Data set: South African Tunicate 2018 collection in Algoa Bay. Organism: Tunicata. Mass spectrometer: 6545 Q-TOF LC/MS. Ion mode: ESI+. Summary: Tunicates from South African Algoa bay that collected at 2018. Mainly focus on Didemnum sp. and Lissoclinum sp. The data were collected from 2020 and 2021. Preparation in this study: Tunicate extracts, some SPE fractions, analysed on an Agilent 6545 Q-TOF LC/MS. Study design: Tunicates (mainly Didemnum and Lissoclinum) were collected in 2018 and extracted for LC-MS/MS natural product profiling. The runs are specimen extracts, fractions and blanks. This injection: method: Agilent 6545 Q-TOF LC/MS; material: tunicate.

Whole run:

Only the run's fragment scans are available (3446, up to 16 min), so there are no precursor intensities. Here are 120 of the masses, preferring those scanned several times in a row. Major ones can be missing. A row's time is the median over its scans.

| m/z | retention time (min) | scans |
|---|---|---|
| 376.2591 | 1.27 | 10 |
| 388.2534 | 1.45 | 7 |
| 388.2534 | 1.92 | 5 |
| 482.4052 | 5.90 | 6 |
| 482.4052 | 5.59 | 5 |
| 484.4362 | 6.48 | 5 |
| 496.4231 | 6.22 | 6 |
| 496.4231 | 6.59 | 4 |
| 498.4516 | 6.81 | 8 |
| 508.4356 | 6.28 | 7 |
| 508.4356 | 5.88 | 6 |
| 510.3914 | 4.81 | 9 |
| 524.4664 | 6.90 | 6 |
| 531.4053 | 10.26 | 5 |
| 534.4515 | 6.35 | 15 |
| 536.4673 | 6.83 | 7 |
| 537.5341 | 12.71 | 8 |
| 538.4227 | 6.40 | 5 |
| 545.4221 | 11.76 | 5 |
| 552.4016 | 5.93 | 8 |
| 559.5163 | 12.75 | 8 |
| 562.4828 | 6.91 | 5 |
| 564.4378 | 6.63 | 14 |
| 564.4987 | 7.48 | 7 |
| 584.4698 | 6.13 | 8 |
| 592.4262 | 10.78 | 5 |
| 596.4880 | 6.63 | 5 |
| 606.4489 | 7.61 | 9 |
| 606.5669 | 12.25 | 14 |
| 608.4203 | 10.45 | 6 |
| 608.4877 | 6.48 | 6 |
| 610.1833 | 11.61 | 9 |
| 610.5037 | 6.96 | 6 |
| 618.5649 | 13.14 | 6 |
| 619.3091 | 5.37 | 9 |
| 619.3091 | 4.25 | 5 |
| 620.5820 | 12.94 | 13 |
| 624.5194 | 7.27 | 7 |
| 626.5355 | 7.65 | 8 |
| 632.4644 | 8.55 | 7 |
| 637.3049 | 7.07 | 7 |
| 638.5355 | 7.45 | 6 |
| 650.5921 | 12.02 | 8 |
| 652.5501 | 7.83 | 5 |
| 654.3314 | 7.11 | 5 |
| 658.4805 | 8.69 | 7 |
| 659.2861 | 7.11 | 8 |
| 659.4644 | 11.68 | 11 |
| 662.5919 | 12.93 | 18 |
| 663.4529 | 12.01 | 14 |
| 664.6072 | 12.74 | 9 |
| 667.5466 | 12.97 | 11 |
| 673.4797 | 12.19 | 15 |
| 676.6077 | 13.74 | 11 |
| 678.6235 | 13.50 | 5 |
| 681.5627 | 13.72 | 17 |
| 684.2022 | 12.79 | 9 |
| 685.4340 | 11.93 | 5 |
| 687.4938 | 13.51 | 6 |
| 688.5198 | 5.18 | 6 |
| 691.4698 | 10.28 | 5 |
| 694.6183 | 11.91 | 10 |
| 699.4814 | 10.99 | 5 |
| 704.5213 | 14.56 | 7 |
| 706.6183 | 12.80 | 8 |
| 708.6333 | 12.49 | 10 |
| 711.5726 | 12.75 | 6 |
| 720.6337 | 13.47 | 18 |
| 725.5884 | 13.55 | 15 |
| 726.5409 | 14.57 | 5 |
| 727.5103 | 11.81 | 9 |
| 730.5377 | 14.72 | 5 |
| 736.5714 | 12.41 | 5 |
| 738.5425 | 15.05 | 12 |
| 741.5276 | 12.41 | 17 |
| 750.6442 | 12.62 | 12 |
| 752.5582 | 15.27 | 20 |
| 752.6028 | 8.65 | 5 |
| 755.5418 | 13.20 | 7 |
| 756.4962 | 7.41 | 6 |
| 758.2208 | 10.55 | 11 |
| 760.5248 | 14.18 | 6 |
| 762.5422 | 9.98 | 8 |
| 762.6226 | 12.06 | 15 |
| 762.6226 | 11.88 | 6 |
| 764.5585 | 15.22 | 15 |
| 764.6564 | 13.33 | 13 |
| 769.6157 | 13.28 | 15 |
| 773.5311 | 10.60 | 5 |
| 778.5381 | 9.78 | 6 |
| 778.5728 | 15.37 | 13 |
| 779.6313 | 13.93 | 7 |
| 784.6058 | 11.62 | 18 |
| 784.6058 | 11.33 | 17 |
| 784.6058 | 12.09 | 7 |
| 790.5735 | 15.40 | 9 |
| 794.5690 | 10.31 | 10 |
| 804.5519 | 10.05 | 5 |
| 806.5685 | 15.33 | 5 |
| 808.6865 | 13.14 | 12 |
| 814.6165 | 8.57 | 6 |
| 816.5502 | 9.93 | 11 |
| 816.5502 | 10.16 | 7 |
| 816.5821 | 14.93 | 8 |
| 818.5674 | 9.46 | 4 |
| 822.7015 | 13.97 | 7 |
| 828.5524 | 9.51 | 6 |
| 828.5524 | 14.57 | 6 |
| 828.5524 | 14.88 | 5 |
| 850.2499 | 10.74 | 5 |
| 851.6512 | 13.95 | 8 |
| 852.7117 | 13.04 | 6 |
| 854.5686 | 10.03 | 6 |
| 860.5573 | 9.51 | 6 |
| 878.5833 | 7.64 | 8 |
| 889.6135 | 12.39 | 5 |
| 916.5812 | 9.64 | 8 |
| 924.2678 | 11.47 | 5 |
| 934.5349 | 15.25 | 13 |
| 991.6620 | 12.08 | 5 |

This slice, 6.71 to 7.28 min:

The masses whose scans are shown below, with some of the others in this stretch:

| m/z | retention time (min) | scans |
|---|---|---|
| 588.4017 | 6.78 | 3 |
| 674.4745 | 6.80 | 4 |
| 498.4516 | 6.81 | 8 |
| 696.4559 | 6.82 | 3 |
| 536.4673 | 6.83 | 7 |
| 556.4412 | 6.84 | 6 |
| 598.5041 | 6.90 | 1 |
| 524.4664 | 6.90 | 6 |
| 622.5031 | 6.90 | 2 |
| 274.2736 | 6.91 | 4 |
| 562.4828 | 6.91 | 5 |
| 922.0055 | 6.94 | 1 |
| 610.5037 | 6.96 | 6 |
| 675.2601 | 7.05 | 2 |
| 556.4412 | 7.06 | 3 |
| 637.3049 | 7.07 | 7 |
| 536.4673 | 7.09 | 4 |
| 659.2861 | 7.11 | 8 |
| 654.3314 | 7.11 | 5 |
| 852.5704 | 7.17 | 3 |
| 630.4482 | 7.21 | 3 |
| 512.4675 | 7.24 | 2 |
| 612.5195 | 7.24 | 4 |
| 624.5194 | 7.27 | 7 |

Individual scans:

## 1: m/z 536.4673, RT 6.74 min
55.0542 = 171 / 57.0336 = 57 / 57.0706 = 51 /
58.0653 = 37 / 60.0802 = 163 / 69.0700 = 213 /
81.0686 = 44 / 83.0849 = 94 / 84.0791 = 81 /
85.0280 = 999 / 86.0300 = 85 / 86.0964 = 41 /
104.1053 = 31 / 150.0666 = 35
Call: Lipid CAR 26:2 (C33H61NO4, [M+H]+); chains and positions are not fixed.
Peak formulas, by exact mass:
  86.0964 C5H12N+
  85.0280 C4H5O2+
  83.0849 C6H11+
  69.0700 C5H9+
  60.0802 C3H10N+
  57.0706 C4H9+
  57.0336 C3H5O+
  55.0542 C4H7+

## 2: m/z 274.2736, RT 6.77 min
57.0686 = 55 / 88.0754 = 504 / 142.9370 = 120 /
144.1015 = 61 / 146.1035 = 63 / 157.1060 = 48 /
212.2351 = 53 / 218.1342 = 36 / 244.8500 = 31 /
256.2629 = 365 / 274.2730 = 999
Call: Tentatively Lauryldiethanolamine, CCCCCCCCCCCCN(CCO)CCO or a related isomer (C16H35NO2, [M+H]+).
Peak formulas, by exact mass:
  274.2730 C16H36NO2+ (precursor)
  256.2629 C16H34NO+ (H2O lost)
  88.0754 C4H10NO+

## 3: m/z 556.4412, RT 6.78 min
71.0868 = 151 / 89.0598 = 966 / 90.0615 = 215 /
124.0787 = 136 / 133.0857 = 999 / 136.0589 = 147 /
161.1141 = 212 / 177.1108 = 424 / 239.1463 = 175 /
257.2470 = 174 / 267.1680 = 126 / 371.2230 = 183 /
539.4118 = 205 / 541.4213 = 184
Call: Likely formula C28H58O9 ([M+NH4]+, ion C28H62NO9+).
Chance of each structure for C28H58O9 [M+NH4]+:
  Octaethylene glycol monododecyl ether, CCCCCCCCCCCCOCCOCCOCCOCCOCCOCCOCCOCCO: 50%
  CCCCCCOCCOCCOCCOCCOCCOCCOCCOCCOCCCCCC: 5%
  CCCCCCCOCCOCCOCCOCCOCCOCCOCCOCCOCCCCC: 3%
  none of these: 42%
Peak formulas, by exact mass:
  257.2470 C16H33O2+
  133.0857 C6H13O3+
  89.0598 C4H9O2+

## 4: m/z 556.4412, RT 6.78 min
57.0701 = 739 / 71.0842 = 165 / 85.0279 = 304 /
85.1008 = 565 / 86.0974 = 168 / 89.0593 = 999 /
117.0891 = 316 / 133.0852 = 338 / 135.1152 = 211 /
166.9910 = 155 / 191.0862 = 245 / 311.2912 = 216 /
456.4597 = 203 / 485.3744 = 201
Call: Likely formula C28H58O9 ([M+NH4]+, ion C28H62NO9+).
Chance of each structure for C28H58O9 [M+NH4]+:
  Octaethylene glycol monododecyl ether, CCCCCCCCCCCCOCCOCCOCCOCCOCCOCCOCCOCCO: 50%
  CCCCCCOCCOCCOCCOCCOCCOCCOCCOCCOCCCCCC: 4%
  CCCCCCCOCCOCCOCCOCCOCCOCCOCCOCCOCCCCC: 3%
  none of these: 43%
Peak formulas, by exact mass:
  133.0852 C6H13O3+
  89.0593 C4H9O2+
  85.1008 C6H13+
  85.0279 C4H5O2+
  57.0701 C4H9+

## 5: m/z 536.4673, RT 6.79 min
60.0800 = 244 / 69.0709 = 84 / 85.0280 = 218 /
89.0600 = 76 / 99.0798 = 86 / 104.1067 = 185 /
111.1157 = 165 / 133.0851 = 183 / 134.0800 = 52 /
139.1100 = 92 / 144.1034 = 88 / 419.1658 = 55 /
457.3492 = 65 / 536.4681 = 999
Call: Tentative composition C33H62NO4+.
Peak formulas, by exact mass:
  536.4681 C33H62NO4+ (precursor)
  104.1067 C5H14NO+
  99.0798 C6H11O+
  85.0280 C4H5O2+
  60.0800 C3H10N+

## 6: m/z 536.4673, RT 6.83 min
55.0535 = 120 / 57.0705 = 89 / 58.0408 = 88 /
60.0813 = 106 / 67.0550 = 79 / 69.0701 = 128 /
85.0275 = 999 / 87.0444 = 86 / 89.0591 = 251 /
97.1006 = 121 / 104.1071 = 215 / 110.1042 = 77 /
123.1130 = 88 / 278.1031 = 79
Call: A weak lead: CAR 26:2, C33H61NO4, [M+H]+.
Peak formulas, by exact mass:
  104.1071 C5H14NO+
  97.1006 C7H13+
  87.0444 C4H7O2+
  85.0275 C4H5O2+
  69.0701 C5H9+
  67.0550 C5H7+
  60.0813 C3H10N+
  57.0705 C4H9+
  55.0535 C4H7+

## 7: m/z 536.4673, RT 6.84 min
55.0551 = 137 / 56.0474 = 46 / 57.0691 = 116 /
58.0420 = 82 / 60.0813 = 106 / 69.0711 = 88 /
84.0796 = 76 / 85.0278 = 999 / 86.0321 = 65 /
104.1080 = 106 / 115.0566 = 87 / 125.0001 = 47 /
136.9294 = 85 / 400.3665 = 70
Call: Tentative composition C33H62NO4+.
Peak formulas, by exact mass:
  85.0278 C4H5O2+
  60.0813 C3H10N+
  57.0691 C4H9+
  55.0551 C4H7+

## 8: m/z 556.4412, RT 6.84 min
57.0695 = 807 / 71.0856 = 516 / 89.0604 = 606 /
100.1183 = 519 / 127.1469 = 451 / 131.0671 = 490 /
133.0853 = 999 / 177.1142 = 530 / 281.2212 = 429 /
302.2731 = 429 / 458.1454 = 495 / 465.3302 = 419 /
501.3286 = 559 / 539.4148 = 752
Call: The ion is C28H62NO9+.

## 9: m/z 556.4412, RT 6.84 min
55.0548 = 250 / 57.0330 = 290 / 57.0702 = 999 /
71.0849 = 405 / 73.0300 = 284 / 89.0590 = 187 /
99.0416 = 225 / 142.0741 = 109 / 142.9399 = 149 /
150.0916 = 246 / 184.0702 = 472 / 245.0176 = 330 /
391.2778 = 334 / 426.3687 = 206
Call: Small ions: 150.0916 C9H12NO+, 89.0590 C4H9O2+, 71.0849 C5H11+, 57.0702 C4H9+, 57.0330 C3H5O+, 55.0548 C4H7+. Possible markers: 89.0590 (polyethylene glycol unit). No formula scored well. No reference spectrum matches.

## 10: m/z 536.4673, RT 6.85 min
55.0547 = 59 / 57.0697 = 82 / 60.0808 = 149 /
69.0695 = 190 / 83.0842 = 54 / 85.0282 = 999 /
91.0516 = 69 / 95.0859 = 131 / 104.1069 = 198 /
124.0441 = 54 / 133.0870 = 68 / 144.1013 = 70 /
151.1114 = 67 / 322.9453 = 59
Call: A weak lead: CAR 26:2, C33H61NO4, [M+H]+.
Peak formulas, by exact mass:
  151.1114 C10H15O+
  144.1013 C7H14NO2+
  104.1069 C5H14NO+
  95.0859 C7H11+
  85.0282 C4H5O2+
  69.0695 C5H9+
  60.0808 C3H10N+
  57.0697 C4H9+
  55.0547 C4H7+

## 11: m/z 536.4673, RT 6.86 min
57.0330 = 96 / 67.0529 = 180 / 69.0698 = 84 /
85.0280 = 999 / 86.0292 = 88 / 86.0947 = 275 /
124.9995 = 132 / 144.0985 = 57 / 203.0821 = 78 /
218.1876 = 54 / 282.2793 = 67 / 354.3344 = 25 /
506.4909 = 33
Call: Probably CAR 26:2, C33H62NO4, as [M]+.
Peak formulas, by exact mass:
  282.2793 C18H36NO+
  85.0280 C4H5O2+
  69.0698 C5H9+
  57.0330 C3H5O+

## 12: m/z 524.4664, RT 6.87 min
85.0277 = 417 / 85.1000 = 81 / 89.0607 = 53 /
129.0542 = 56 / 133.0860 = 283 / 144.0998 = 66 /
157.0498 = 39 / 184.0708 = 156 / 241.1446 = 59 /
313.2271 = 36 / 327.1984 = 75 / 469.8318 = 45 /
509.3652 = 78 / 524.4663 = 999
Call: Small ions: 133.0860 C6H13O3+, 85.0277 C4H5O2+. Possible markers: 133.0860 (polyethylene glycol unit). No formula scored well. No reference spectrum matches.

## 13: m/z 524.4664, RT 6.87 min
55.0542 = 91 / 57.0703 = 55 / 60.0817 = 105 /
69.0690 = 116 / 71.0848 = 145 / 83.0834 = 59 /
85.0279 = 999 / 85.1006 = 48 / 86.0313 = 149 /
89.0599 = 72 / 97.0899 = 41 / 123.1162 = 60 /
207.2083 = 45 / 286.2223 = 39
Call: Likely formula C32H62NO4 ([M]+, ion C32H62NO4+).
Peak formulas, by exact mass:
  123.1162 C9H15+
  85.1006 C6H13+
  85.0279 C4H5O2+
  71.0848 C5H11+
  69.0690 C5H9+
  60.0817 C3H10N+
  57.0703 C4H9+
  55.0542 C4H7+

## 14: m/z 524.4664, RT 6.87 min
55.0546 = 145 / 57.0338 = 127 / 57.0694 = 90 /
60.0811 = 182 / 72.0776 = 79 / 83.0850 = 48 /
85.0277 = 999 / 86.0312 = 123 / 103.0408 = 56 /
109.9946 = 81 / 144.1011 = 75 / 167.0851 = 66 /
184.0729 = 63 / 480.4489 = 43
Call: A weak lead: CAR 25:1, C32H62NO4, [M]+.
Peak formulas, by exact mass:
  167.0851 C13H11+
  144.1011 C7H14NO2+
  85.0277 C4H5O2+
  83.0850 C6H11+
  60.0811 C3H10N+
  57.0694 C4H9+
  57.0338 C3H5O+
  55.0546 C4H7+

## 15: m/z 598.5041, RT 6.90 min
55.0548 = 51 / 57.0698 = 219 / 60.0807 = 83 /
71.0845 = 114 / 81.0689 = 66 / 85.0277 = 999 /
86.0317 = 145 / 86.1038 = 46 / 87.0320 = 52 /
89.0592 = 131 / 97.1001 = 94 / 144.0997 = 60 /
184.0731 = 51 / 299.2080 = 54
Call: Formula candidates: C35H68NO6+ 0.63. If C35H68NO6+: assigned ions: 85.0277 C4H5O2+, 81.0689 C6H9+, 71.0845 C5H11+, 57.0698 C4H9+, 55.0548 C4H7+. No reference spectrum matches.

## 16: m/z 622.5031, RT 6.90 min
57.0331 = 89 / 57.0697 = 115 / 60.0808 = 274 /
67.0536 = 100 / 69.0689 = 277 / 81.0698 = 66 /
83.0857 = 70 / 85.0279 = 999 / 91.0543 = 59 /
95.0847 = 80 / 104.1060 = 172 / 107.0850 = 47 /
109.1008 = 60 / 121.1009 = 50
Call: Formula candidates: C37H68NO6+ 0.75. If C37H68NO6+: assigned ions: 121.1009 C9H13+, 109.1008 C8H13+, 107.0850 C8H11+, 95.0847 C7H11+, 91.0543 C7H7+, 85.0279 C4H5O2+, 83.0857 C6H11+, 81.0698 C6H9+, 69.0689 C5H9+, 67.0536 C5H7+, 57.0697 C4H9+, 57.0331 C3H5O+. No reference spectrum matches.

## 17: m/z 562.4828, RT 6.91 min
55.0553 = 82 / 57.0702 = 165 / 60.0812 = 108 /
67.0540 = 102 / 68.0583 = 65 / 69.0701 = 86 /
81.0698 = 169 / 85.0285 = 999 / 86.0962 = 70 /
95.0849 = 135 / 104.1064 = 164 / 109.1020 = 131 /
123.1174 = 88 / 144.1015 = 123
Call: A weak lead: CAR 28:3, C35H64NO4, [M]+.
Peak formulas, by exact mass:
  144.1015 C7H14NO2+
  123.1174 C9H15+
  109.1020 C8H13+
  104.1064 C5H14NO+
  95.0849 C7H11+
  86.0962 C5H12N+
  85.0285 C4H5O2+
  81.0698 C6H9+
  69.0701 C5H9+
  67.0540 C5H7+
  60.0812 C3H10N+
  57.0702 C4H9+

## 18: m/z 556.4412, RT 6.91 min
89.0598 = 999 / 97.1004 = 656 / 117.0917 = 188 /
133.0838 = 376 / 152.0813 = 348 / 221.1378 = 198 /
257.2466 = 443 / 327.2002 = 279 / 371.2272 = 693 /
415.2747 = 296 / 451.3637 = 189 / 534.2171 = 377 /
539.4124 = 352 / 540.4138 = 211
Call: Likely formula C28H58O9 ([M+NH4]+, ion C28H62NO9+).
Chance of each structure for C28H58O9 [M+NH4]+:
  Octaethylene glycol monododecyl ether, CCCCCCCCCCCCOCCOCCOCCOCCOCCOCCOCCOCCO: 50%
  CCCCCCOCCOCCOCCOCCOCCOCCOCCOCCOCCCCCC: 4%
  none of these: 46%
Peak formulas, by exact mass:
  539.4124 C28H59O9+ (NH3 lost)
  451.3637 C24H51O7+
  371.2272 C16H35O9+
  327.2002 C14H31O8+
  257.2466 C16H33O2+
  221.1378 C10H21O5+
  117.0917 C6H13O2+
  97.1004 C7H13+
  89.0598 C4H9O2+

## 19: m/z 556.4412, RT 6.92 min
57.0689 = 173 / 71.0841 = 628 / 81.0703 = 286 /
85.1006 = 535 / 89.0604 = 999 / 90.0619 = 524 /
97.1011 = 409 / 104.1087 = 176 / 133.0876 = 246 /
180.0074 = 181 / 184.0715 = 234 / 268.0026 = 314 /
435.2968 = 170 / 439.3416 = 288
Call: The ion is C28H62NO9+.
Peak formulas, by exact mass:
  439.3416 C26H47O5+
  97.1011 C7H13+
  89.0604 C4H9O2+
  85.1006 C6H13+
  81.0703 C6H9+
  57.0689 C4H9+

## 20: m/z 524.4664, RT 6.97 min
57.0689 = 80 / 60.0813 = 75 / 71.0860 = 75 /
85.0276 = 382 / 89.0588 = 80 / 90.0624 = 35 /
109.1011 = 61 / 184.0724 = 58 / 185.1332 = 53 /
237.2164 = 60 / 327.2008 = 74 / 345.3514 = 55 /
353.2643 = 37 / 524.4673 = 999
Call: acylcarnitine; CAR 25:1; C32H61NO4; [M+H]+. Double-bond position and branching are not determined.
Peak formulas, by exact mass:
  524.4673 C32H62NO4+ (precursor)
  345.3514 C25H45+
  185.1332 C14H17+
  109.1011 C8H13+
  85.0276 C4H5O2+
  71.0860 C5H11+
  60.0813 C3H10N+
  57.0689 C4H9+

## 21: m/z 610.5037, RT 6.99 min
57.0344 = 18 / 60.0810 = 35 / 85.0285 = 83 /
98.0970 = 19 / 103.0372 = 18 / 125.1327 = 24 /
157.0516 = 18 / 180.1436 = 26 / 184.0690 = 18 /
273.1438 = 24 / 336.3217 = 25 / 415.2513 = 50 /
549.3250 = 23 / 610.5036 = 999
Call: Tentative composition C36H68NO6+.

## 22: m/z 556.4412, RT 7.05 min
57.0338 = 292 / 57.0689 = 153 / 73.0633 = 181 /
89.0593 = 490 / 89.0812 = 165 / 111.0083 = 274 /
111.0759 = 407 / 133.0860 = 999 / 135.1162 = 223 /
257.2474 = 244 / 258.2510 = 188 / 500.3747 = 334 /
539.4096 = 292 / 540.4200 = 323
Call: Likely formula C28H58O9 ([M+NH4]+, ion C28H62NO9+).
Chance of each structure for C28H58O9 [M+NH4]+:
  Octaethylene glycol monododecyl ether, CCCCCCCCCCCCOCCOCCOCCOCCOCCOCCOCCOCCO: 50%
  CCCCCCOCCOCCOCCOCCOCCOCCOCCOCCOCCCCCC: 3%
  none of these: 47%
Peak formulas, by exact mass:
  257.2474 C16H33O2+
  135.1162 C10H15+
  133.0860 C6H13O3+
  111.0083 C5H3O3+
  89.0593 C4H9O2+
  57.0689 C4H9+
  57.0338 C3H5O+

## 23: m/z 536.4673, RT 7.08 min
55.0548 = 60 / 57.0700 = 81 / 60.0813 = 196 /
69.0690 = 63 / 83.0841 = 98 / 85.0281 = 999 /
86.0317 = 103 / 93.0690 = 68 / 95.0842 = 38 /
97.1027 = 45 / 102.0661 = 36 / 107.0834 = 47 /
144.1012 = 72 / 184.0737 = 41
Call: Lipid CAR 26:2 (C33H61NO4, [M+H]+); chains and positions are not fixed.
Peak formulas, by exact mass:
  144.1012 C7H14NO2+
  93.0690 C7H9+
  85.0281 C4H5O2+
  69.0690 C5H9+
  60.0813 C3H10N+
  57.0700 C4H9+
  55.0548 C4H7+

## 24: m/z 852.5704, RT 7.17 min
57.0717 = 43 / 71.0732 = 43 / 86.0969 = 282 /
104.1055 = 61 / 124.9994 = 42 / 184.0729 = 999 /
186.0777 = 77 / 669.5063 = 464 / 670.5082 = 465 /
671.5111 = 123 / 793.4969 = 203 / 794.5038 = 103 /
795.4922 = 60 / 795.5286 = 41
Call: The ion is C45H84NNaO10P+. Class: Glycerophospholipids.
Peak formulas, by exact mass:
  794.5038 C42H76NaO10P+•
  793.4969 C42H75NaO10P+ (C3H9N lost)
  86.0969 C5H12N+

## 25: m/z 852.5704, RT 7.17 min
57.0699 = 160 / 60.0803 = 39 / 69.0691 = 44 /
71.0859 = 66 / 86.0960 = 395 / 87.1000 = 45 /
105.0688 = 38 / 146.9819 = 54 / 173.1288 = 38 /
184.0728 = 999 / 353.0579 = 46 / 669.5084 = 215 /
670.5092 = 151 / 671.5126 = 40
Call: The ion is C45H84NNaO10P+.
Peak formulas, by exact mass:
  146.9819 C2H5NaO4P+
  86.0960 C5H12N+
  71.0859 C5H11+
  69.0691 C5H9+
  57.0699 C4H9+

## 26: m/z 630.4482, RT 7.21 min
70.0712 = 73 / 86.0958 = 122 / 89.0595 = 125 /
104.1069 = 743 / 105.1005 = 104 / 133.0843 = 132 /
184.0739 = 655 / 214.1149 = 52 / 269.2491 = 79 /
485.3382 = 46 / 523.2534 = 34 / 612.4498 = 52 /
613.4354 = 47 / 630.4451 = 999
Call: A weak lead: LPC 26:3, C34H64NO7P, [M+H]+.
Peak formulas, by exact mass:
  630.4451 C34H65NO7P+ (precursor)
  485.3382 C27H50O5P+
  104.1069 C5H14NO+
  86.0958 C5H12N+

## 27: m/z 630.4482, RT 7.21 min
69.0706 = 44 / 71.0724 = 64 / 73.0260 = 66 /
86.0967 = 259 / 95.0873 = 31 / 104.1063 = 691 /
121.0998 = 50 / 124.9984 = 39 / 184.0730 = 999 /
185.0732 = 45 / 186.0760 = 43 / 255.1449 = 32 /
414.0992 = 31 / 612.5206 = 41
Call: A weak lead: LPC 26:3, C34H64NO7P, [M+H]+. This scan alone may not settle the call.
Peak formulas, by exact mass:
  104.1063 C5H14NO+
  86.0967 C5H12N+
  69.0706 C5H9+

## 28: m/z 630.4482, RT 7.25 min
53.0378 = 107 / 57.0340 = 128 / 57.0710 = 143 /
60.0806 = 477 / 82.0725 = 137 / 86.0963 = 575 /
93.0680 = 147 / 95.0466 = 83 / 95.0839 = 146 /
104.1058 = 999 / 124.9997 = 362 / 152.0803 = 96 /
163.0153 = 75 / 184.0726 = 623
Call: Tentative composition C34H65NO7P+. Class: Glycerophospholipids.
Peak formulas, by exact mass:
  163.0153 C5H8O4P+
  124.9997 C2H6O4P+
  86.0963 C5H12N+
  60.0806 C3H10N+
  57.0340 C3H5O+
  53.0378 C4H5+

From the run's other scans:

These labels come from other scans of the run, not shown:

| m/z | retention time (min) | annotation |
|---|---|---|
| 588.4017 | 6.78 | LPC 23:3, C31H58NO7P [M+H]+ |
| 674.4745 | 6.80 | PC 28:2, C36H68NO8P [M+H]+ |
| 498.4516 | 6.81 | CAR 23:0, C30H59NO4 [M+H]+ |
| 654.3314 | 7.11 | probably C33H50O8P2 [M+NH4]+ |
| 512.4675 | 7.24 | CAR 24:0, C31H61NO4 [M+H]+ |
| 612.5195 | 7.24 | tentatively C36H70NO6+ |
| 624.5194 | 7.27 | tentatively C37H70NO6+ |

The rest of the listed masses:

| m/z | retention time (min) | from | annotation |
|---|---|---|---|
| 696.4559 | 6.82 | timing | probably [M+Na]+ of the molecule that gives 674.4745 (PC 28:2) |
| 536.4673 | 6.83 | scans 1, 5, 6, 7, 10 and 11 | CAR 26:2, C33H61NO4 [M+H]+ |
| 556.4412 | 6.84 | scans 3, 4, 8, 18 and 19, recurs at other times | probably C28H58O9 [M+NH4]+ (perhaps background, or a peak's tail) |
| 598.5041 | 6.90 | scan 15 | unknown |
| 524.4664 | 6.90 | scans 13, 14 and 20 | CAR 25:1, C32H61NO4 [M+H]+ |
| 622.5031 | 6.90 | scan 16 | unknown |
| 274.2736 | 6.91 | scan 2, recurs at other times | tentatively Lauryldiethanolamine or an isomer, C16H35NO2 [M+H]+, usually a lab contaminant (perhaps background, or a peak's tail) |
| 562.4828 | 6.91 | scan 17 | tentatively CAR 28:3, C35H64NO4 [M]+ |
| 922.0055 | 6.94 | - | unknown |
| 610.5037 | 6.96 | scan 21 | tentatively C36H68NO6+ |
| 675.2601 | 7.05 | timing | probably [M+K]+ of the molecule that gives 654.3314 (C33H50O8P2) |
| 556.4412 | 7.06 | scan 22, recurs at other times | probably C28H58O9 [M+NH4]+ (perhaps background, or a peak's tail) |
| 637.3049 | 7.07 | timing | probably [M+H]+ of the molecule that gives 654.3314 (C33H50O8P2) |
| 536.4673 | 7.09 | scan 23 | CAR 26:2, C33H61NO4 [M+H]+ |
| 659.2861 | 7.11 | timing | probably [M+Na]+ of the molecule that gives 654.3314 (C33H50O8P2) |
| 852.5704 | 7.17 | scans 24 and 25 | C45H84NNaO10P+ |
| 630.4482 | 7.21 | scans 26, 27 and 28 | tentatively LPC 26:3, C34H64NO7P [M+H]+ |

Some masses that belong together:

- At 6.80 min, 2 masses probably come from one molecule, PC 28:2 (C36H68NO8P): 674.4745 [M+H]+ and 696.4559 [M+Na]+.
- At 7.11 min, 4 masses probably come from one molecule, C33H50O8P2: 654.3314 [M+NH4]+, 637.3049 [M+H]+, 659.2861 [M+Na]+ and 675.2601 [M+K]+.